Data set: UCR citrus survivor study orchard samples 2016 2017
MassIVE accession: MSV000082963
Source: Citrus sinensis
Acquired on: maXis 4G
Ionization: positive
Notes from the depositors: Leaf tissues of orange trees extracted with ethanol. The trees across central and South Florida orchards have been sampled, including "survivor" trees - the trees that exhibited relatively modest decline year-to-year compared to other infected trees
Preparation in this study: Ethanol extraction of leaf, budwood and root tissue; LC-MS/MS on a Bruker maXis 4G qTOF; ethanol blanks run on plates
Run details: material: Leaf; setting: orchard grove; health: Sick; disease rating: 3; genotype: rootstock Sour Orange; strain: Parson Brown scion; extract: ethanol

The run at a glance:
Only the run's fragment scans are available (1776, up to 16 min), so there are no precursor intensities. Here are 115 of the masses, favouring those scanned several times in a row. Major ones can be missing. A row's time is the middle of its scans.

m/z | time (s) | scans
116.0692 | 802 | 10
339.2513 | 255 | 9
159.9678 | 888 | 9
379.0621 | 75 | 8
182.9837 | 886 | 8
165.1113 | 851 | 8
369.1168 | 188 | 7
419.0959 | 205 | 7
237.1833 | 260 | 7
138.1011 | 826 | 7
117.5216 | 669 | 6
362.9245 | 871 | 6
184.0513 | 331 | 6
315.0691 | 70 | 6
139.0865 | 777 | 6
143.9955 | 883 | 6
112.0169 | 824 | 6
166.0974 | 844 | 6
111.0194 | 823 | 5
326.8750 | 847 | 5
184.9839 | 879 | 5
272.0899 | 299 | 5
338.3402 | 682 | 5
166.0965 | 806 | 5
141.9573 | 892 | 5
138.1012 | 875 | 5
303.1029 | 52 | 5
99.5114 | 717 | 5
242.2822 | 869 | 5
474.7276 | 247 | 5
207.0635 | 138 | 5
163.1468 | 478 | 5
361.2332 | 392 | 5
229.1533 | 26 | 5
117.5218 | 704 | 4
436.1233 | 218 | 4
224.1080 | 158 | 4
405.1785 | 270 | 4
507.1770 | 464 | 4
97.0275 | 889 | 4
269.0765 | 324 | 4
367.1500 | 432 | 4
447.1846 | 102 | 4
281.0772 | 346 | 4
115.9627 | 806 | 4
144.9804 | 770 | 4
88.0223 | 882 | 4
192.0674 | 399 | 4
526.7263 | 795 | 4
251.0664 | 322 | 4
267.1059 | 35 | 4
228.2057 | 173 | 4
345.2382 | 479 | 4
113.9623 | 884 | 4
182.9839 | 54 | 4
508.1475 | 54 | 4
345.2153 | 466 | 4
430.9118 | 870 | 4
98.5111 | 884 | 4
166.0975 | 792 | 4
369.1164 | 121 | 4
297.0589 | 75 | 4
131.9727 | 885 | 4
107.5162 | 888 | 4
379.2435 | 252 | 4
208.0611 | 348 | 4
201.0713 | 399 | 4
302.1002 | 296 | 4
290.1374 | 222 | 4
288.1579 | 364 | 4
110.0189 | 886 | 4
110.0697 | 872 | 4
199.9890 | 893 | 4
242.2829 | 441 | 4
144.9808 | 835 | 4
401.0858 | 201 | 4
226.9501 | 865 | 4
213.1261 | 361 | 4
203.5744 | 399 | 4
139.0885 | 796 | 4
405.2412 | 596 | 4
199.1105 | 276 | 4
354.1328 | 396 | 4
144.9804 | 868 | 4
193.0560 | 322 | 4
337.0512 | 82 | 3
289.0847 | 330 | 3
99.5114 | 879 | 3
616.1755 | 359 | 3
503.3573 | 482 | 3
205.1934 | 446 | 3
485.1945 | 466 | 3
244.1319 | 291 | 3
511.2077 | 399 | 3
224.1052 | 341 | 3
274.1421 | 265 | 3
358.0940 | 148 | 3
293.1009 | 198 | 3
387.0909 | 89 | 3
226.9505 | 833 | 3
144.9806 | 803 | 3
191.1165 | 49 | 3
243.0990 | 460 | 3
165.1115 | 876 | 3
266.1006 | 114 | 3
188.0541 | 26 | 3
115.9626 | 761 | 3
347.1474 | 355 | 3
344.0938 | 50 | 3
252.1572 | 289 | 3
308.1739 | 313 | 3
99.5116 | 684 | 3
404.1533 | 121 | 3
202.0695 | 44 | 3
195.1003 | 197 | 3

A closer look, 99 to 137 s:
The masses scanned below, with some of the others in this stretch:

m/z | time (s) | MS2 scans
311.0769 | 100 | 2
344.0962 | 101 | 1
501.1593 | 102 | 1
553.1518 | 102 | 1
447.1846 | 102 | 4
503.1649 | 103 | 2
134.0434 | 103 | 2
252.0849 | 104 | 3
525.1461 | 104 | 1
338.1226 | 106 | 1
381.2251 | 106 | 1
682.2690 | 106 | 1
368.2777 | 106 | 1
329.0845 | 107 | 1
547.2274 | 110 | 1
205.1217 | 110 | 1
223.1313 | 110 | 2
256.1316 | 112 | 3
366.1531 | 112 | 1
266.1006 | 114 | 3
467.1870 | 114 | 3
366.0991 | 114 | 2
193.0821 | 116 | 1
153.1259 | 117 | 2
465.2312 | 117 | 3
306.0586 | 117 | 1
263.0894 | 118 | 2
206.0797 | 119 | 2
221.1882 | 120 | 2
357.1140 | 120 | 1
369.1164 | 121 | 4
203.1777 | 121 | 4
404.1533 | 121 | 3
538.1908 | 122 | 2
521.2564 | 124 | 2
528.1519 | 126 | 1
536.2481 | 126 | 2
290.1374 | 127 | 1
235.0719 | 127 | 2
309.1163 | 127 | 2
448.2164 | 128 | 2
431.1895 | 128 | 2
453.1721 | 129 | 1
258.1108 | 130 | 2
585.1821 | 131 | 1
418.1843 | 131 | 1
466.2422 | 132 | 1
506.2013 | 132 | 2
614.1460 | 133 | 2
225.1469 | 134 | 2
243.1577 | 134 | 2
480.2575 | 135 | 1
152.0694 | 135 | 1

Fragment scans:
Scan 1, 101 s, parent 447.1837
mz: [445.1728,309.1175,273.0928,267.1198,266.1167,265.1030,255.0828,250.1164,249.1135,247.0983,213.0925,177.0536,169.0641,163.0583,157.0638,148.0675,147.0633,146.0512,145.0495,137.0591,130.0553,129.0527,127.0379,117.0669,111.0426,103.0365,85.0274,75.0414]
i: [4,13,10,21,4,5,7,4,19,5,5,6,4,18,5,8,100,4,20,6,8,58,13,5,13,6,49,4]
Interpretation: C20H31O11+; most likely C20H30O11 as [M+H]+. No structure assigned. Estimated probability 0.97.
Annotated peaks:
- 85.0274 C4H5O2+
- 111.0426 C6H7O2+
- 127.0379 C6H7O3+
- 129.0527 C6H9O3+
- 137.0591 C8H9O2+
- 147.0633 C6H11O4+
- 157.0638 C11H9O+
- 163.0583 C6H11O5+
- 177.0536 C10H9O3+
- 255.0828 C12H15O6+
- 265.1030 C14H17O5+
- 267.1198 C14H19O5+
- 273.0928 C12H17O7+

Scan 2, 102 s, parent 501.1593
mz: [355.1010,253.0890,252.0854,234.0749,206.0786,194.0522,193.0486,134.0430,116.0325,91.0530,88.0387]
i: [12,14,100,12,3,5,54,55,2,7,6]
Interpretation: Ion formula C22H29O13+; adduct and structure open. This scan alone may not settle the call.

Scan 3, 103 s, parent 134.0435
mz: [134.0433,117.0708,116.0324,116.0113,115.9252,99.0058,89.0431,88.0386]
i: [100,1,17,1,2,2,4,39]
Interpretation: Ion formula C4H8NO4+; adduct and structure open. Estimated probability 1.00. Class: Carboxylic acids and derivatives.
Annotated peaks:
- 88.0386 C3H6NO2+ (CH2O2 lost)
- 99.0058 C4H3O3+ (H2O + NH3 lost)
- 116.0324 C4H6NO3+ (H2O lost)
- 134.0433 precursor

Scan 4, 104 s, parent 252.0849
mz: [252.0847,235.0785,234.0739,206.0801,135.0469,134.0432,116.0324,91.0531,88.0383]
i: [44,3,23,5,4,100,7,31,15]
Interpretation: [M+H]+ of Phenylacetylaspartic acid (C12H13NO5); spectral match. O=C(O)CC(NC(=O)Cc1ccccc1)C(=O)O. Class: Organic acids and derivatives / Carboxylic acids and derivatives.
Annotated peaks:
- 88.0383 C3H6NO2+
- 91.0531 C7H7+ benzyl/tropylium
- 116.0324 C4H6NO3+
- 134.0432 C4H8NO4+ from *NC(CC(=O)O)C(=O)O
- 206.0801 C11H12NO3+ (CH2O2 lost)
- 234.0739 C12H12NO4+ (H2O lost)
- 252.0847 precursor

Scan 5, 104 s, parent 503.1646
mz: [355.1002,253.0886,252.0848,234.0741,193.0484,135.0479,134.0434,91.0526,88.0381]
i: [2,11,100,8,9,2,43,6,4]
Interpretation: Appears at about the same time as scan 4, and the two masses fit one molecule, C12H13NO5, as [M+H]+ there and [2M+H]+ here. The ion is then C24H27N2O10+.
Annotated peaks:
- 88.0381 C3H6NO2+
- 91.0526 C7H7+
- 134.0434 C4H8NO4+
- 193.0484 C10H9O4+
- 234.0741 C12H12NO4+
- 252.0848 C12H14NO5+

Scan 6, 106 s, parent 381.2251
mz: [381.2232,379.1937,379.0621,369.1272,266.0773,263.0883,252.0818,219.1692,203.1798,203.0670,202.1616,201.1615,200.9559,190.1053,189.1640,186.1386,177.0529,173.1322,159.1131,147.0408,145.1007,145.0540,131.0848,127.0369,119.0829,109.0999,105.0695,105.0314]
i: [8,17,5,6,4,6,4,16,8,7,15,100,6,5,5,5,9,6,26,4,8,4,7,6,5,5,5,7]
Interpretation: C21H33O6+; most likely C21H32O6 as [M+H]+. No structure assigned. Estimated probability 0.79. Class: Prenol lipids.
Annotated peaks:
- 105.0695 C8H9+
- 109.0999 C8H13+
- 127.0369 C6H7O3+
- 131.0848 C10H11+
- 145.1007 C11H13+
- 177.0529 C10H9O3+
- 201.1615 C15H21+
- 203.0670 C12H11O3+
- 381.2232 precursor

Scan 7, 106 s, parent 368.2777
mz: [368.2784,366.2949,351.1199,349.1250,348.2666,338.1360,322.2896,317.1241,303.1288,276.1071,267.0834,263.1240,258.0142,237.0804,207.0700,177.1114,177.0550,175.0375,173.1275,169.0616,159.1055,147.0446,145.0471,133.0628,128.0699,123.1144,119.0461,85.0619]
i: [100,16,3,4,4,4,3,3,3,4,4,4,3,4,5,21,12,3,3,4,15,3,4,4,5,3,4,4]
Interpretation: By mass alone: 128.0699 C6H10NO2+. No formula scored well. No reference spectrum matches.

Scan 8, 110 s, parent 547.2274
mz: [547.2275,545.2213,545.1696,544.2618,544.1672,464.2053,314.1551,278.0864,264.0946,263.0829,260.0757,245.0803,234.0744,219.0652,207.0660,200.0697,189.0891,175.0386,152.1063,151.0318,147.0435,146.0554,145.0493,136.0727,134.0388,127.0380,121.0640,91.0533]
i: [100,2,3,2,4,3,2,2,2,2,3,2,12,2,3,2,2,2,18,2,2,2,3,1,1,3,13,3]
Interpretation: By mass alone: 152.1063 C9H14NO+, 127.0380 C6H7O3+, 121.0640 C8H9O+, 91.0533 C7H7+. No formula scored well. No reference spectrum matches.

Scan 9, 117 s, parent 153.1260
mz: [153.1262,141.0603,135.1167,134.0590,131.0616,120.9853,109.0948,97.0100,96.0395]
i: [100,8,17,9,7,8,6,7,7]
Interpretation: C10H17O+; most likely C10H16O as [M+H]+. No structure assigned.

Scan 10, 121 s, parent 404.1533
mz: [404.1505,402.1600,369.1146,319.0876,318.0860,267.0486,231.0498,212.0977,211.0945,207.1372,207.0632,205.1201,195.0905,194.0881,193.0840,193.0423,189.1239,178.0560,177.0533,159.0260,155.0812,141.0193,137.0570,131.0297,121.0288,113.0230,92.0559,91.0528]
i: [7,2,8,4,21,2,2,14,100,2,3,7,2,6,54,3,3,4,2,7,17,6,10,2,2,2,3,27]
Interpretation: Ion formula C17H26NO10+; adduct and structure open. Estimated probability 0.98. Class: Organooxygen compounds.
Annotated peaks:
- 91.0528 C7H7+
- 193.0840 C11H13O3+
- 205.1201 C13H17O2+
- 211.0945 C11H15O4+
- 369.1146 C17H21O9+ (H2O + NH3 lost)
- 404.1505 precursor

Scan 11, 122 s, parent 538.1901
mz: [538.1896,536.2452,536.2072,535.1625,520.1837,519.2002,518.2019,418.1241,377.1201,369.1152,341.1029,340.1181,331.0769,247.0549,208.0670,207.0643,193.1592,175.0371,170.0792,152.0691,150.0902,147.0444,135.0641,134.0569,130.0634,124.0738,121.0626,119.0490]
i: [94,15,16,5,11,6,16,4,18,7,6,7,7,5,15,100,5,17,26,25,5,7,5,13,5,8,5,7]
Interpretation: C25H32NO12+; most likely C25H31NO12 as [M+H]+. No structure assigned. Estimated probability 0.93.
Possible structures for C25H31NO12 [M+H]+ (probability):
- COc1cc(C=CC(=O)OCC2OC(OCc3cnc(C)c(O)c3CO)C(O)C(O)C2O)cc(OC)c1O (in silico) (18%)
- not listed (82%)
Annotated peaks:
- 119.0490 C8H7O+
- 121.0626 C8H9O+
- 124.0738 C7H10NO+
- 130.0634 C9H8N+
- 135.0641 C5H11O4+
- 150.0902 C9H12NO+
- 152.0691 C8H10NO2+
- 170.0792 C8H12NO3+
- 175.0371 C10H7O3+
- 207.0643 C11H11O4+
- 331.0769 C17H15O7+
- 341.1029 C12H21O11+
- 369.1152 C17H21O9+
- 377.1201 C19H21O8+
- 418.1241 C24H20NO6+
- 538.1896 precursor

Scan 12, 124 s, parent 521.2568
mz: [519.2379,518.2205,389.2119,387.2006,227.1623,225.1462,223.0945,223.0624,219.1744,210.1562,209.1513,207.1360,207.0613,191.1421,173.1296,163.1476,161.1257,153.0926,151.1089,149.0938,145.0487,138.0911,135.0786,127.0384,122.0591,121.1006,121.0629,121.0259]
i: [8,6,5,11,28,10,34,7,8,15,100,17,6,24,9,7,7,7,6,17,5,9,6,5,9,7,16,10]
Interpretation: C24H41O12+; most likely C24H40O12 as [M+H]+. No structure assigned. Estimated probability 0.93. Class: Fatty Acyls.
Annotated peaks:
- 121.0629 C8H9O+
- 121.1006 C9H13+
- 127.0384 C6H7O3+
- 135.0786 C9H11O+
- 145.0487 C6H9O4+
- 149.0938 C10H13O+
- 163.1476 C12H19+
- 191.1421 C13H19O+
- 207.1360 C13H19O2+
- 209.1513 C13H21O2+
- 223.0945 C12H15O4+
- 225.1462 C13H21O3+
- 227.1623 C13H23O3+
- 389.2119 C19H33O8+

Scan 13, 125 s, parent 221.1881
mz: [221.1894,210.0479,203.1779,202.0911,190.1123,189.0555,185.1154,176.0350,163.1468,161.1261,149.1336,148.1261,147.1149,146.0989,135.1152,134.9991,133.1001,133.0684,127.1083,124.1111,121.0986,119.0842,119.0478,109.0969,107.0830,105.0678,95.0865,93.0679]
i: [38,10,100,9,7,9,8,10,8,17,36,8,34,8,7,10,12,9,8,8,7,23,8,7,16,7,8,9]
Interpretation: Ion formula C15H25O+; adduct and structure open. Estimated probability 1.00.
Possible structures for C15H24O [M+H]+ (probability):
- b-Caryophyllene oxide, C=C1CCC2OC2(C)CCC2C1CC2(C)C (14%)
- not listed (86%)
Annotated peaks:
- 119.0842 C9H11+
- 133.1001 C10H13+ (C5H12O lost)
- 135.1152 C10H15+ (C5H10O lost)
- 147.1149 C11H15+ (C4H10O lost)
- 163.1468 C12H19+ (C3H6O lost)
- 203.1779 C15H23+ (H2O lost)
- 221.1894 precursor

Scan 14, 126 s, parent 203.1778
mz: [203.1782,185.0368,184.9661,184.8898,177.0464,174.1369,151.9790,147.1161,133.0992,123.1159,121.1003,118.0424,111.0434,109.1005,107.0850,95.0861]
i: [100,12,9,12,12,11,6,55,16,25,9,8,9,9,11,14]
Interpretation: Ion formula C15H23+; adduct and structure open. Estimated probability 0.99.
Annotated peaks:
- 107.0850 C8H11+ (C7H12 lost)
- 109.1005 C8H13+ (C7H10 lost)
- 121.1003 C9H13+ (C6H10 lost)
- 123.1159 C9H15+ (C6H8 lost)
- 133.0992 C10H13+ (C5H10 lost)
- 147.1161 C11H15+ (C4H8 lost)
- 203.1782 precursor

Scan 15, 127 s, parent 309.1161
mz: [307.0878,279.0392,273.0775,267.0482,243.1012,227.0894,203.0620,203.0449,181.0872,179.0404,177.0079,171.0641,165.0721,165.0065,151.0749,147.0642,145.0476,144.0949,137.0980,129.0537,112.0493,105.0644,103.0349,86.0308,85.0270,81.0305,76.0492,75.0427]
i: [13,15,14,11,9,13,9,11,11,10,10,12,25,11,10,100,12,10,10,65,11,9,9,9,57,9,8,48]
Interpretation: Ion formula C12H21O9+; adduct and structure open. Possibly formed in the source. Estimated probability 0.98.
Annotated peaks:
- 75.0427 C3H7O2+
- 85.0270 C4H5O2+
- 129.0537 C6H9O3+
- 145.0476 C6H9O4+
- 147.0642 C6H11O4+
- 151.0749 C9H11O2+
- 171.0641 C8H11O4+
- 227.0894 C11H15O5+

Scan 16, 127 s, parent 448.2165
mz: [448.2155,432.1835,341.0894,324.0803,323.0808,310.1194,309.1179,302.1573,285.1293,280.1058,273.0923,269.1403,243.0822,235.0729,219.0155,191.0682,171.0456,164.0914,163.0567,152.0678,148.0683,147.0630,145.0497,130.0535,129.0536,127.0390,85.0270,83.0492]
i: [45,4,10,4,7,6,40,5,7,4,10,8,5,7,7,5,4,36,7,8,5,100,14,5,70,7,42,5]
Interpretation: C20H34NO10+; most likely C20H30O10 as [M+NH4]+. No structure assigned. Estimated probability 0.97. Class: Organooxygen compounds.
Possible structures for C20H30O10 [M+NH4]+ (probability):
- CC1OC(OC2C(OCCc3ccccc3)OC(CO)C(O)C2O)C(O)C(O)C1O (16%)
- 2-Phenylethyl D-rutinoside, CC1OC(OCC2OC(OCCc3ccccc3)C(O)C(O)C2O)C(O)C(O)C1O (12%)
- CC1OC(OC2C(O)C(CO)OC(OCCc3ccccc3)C2O)C(O)C(O)C1O (3%)
- not listed (69%)
Annotated peaks:
- 83.0492 C5H7O+
- 85.0270 C4H5O2+
- 129.0536 C6H9O3+
- 147.0630 C6H11O4+
- 191.0682 C11H11O3+
- 235.0729 C16H11O2+
- 285.1293 C14H21O6+
- 302.1573 C14H24NO6+
- 448.2155 precursor

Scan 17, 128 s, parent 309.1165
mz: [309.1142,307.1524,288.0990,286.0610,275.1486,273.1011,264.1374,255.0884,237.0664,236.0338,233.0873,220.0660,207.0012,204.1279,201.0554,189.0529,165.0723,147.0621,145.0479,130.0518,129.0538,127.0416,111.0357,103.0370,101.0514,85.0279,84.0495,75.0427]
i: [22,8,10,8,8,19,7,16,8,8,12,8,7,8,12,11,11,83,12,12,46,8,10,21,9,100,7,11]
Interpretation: Ion formula C12H21O9+; adduct and structure open. Possibly formed in the source. Estimated probability 0.93.
Annotated peaks:
- 75.0427 C3H7O2+
- 85.0279 C4H5O2+
- 103.0370 C4H7O3+
- 129.0538 C6H9O3+
- 145.0479 C6H9O4+
- 189.0529 C11H9O3+
- 309.1142 precursor

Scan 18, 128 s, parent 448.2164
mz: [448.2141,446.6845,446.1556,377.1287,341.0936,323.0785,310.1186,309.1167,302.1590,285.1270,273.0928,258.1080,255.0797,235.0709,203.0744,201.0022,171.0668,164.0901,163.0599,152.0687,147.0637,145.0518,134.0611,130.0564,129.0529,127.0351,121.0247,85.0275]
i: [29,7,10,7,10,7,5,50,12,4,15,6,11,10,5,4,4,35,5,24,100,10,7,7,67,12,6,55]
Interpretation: Ion formula C20H34NO10+; adduct and structure open. Estimated probability 0.99. Class: Organooxygen compounds.
Annotated peaks:
- 85.0275 C4H5O2+
- 129.0529 C6H9O3+
- 147.0637 C6H11O4+
- 152.0687 C8H10NO2+
- 164.0901 C6H14NO4+
- 201.0022 C7H5O7+
- 273.0928 C12H17O7+
- 309.1167 C12H21O9+
- 448.2141 precursor

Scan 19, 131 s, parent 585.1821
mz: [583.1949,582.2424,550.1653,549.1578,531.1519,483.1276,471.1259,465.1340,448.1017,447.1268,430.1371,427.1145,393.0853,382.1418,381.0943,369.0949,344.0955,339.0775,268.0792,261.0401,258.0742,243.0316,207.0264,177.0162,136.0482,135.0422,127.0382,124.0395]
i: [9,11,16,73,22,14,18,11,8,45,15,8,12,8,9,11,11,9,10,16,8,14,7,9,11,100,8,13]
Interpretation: Best ion formula, uncertain: C24H33N4O11S+. Another ion of the same compound would help confirm this. Estimated probability 0.73.
Annotated peaks:
- 127.0382 C6H7O3+
- 135.0422 C8H7O2+
- 177.0162 C9H5O4+
- 207.0264 C10H7O5+
- 268.0792 C12H14NO6+
- 430.1371 C21H24N3O5S+
- 448.1017 C21H22NO8S+
- 531.1519 C24H27N4O8S+ (3 H2O lost)
- 549.1578 C24H29N4O9S+ (2 H2O lost)
- 550.1653 C24H30N4O9S+•

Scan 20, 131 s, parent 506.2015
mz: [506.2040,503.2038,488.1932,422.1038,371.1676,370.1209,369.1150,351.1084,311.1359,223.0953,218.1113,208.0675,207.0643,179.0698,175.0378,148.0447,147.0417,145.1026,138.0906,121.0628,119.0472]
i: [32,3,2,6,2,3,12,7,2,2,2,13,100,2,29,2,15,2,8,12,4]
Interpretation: Ion formula C25H32NO10+; adduct and structure open. Estimated probability 0.98.
Annotated peaks:
- 121.0628 C8H9O+
- 138.0906 C8H12NO+
- 147.0417 C9H7O2+
- 175.0378 C10H7O3+
- 207.0643 C11H11O4+
- 369.1150 C17H21O9+
- 422.1038 C19H20NO10+ (C6H12 lost)

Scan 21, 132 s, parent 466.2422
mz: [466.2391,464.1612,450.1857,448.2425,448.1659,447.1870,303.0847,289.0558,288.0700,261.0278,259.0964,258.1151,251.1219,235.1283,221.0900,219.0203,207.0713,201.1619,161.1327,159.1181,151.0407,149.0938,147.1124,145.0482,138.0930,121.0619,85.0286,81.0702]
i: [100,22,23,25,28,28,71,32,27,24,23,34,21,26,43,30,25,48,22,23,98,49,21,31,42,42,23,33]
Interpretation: Best ion formula, uncertain: C24H36NO8+. This scan alone may not settle the call.

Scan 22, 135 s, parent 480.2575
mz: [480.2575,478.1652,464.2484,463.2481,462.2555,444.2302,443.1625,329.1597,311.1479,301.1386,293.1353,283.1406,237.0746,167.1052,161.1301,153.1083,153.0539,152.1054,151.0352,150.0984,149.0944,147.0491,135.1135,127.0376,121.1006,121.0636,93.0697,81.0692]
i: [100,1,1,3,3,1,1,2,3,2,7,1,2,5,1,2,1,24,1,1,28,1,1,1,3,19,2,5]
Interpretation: By mass alone: 121.1006 C9H13+, 93.0697 C7H9+, 81.0692 C6H9+. No formula scored well. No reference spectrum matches.

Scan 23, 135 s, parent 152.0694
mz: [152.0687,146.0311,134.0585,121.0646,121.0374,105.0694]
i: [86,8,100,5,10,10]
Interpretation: C8H10NO2+; most likely C8H9NO2 as [M+H]+. No structure assigned. Estimated probability 0.94.
Possible structures for C8H9NO2 [M+H]+ (probability):
- 2-Amino-3-methylbenzoic acid, Cc1cccc(C(=O)O)c1N (14%)
- N-Methylanthranilic Acid, CNc1ccccc1C(=O)O (3%)
- not listed (83%)
Annotated peaks:
- 134.0585 C8H8NO+ (H2O lost)
- 152.0687 precursor

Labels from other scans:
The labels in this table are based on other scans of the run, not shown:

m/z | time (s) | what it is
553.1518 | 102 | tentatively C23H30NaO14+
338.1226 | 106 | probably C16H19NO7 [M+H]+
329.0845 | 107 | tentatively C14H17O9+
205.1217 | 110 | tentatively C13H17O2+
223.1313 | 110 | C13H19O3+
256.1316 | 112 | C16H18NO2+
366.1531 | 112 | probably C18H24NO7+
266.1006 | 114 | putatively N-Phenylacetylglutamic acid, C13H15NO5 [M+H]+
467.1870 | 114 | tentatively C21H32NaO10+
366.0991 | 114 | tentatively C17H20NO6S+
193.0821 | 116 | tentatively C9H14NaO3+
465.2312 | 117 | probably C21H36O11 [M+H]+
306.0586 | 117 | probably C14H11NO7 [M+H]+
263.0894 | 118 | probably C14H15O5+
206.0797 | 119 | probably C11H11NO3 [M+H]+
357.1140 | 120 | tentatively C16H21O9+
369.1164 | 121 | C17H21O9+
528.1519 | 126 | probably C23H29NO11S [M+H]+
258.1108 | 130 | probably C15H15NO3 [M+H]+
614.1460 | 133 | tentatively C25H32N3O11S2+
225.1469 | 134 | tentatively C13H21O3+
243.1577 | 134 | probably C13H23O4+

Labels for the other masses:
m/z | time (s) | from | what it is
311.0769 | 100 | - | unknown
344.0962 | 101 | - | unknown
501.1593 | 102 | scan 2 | probably C22H29O13+
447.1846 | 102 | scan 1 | probably C20H30O11 [M+H]+
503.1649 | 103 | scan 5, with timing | probably [2M+H]+ of the molecule that gives 252.0849 (putatively Phenylacetylaspartic acid)
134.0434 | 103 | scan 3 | C4H8NO4+
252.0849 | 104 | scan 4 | putatively Phenylacetylaspartic acid, C12H13NO5 [M+H]+
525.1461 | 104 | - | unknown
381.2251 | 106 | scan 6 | probably C21H32O6 [M+H]+
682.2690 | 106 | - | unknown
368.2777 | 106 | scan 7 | unknown
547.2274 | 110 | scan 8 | unknown
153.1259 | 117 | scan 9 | probably C10H16O [M+H]+
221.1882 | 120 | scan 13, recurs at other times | C15H25O+ (perhaps background, or a peak's tail)
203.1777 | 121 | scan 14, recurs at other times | C15H23+ (perhaps background, or a peak's tail)
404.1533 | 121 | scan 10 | C17H26NO10+
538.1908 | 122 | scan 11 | probably C25H31NO12 [M+H]+
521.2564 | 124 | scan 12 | probably C24H40O12 [M+H]+
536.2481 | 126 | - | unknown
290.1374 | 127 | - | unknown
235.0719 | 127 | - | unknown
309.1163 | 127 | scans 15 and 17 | C12H21O9+
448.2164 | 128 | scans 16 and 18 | probably C20H30O10 [M+NH4]+
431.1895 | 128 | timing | probably [M+H]+ of the molecule that gives 448.2164 (C20H30O10)
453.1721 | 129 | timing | probably [M+Na]+ of the molecule that gives 448.2164 (C20H30O10)
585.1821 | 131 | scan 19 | tentatively C24H33N4O11S+
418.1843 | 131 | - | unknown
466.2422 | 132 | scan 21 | tentatively C24H36NO8+
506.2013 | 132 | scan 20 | C25H32NO10+
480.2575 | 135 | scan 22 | unknown
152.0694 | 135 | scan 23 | probably C8H9NO2 [M+H]+

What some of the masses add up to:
- At 104 s, 2 masses probably come from one molecule, putatively Phenylacetylaspartic acid (C12H13NO5): 252.0849 [M+H]+ and 503.1649 [2M+H]+.
- At 128 s, 3 masses probably come from one molecule, C20H30O10: 448.2164 [M+NH4]+, 431.1895 [M+H]+ and 453.1721 [M+Na]+.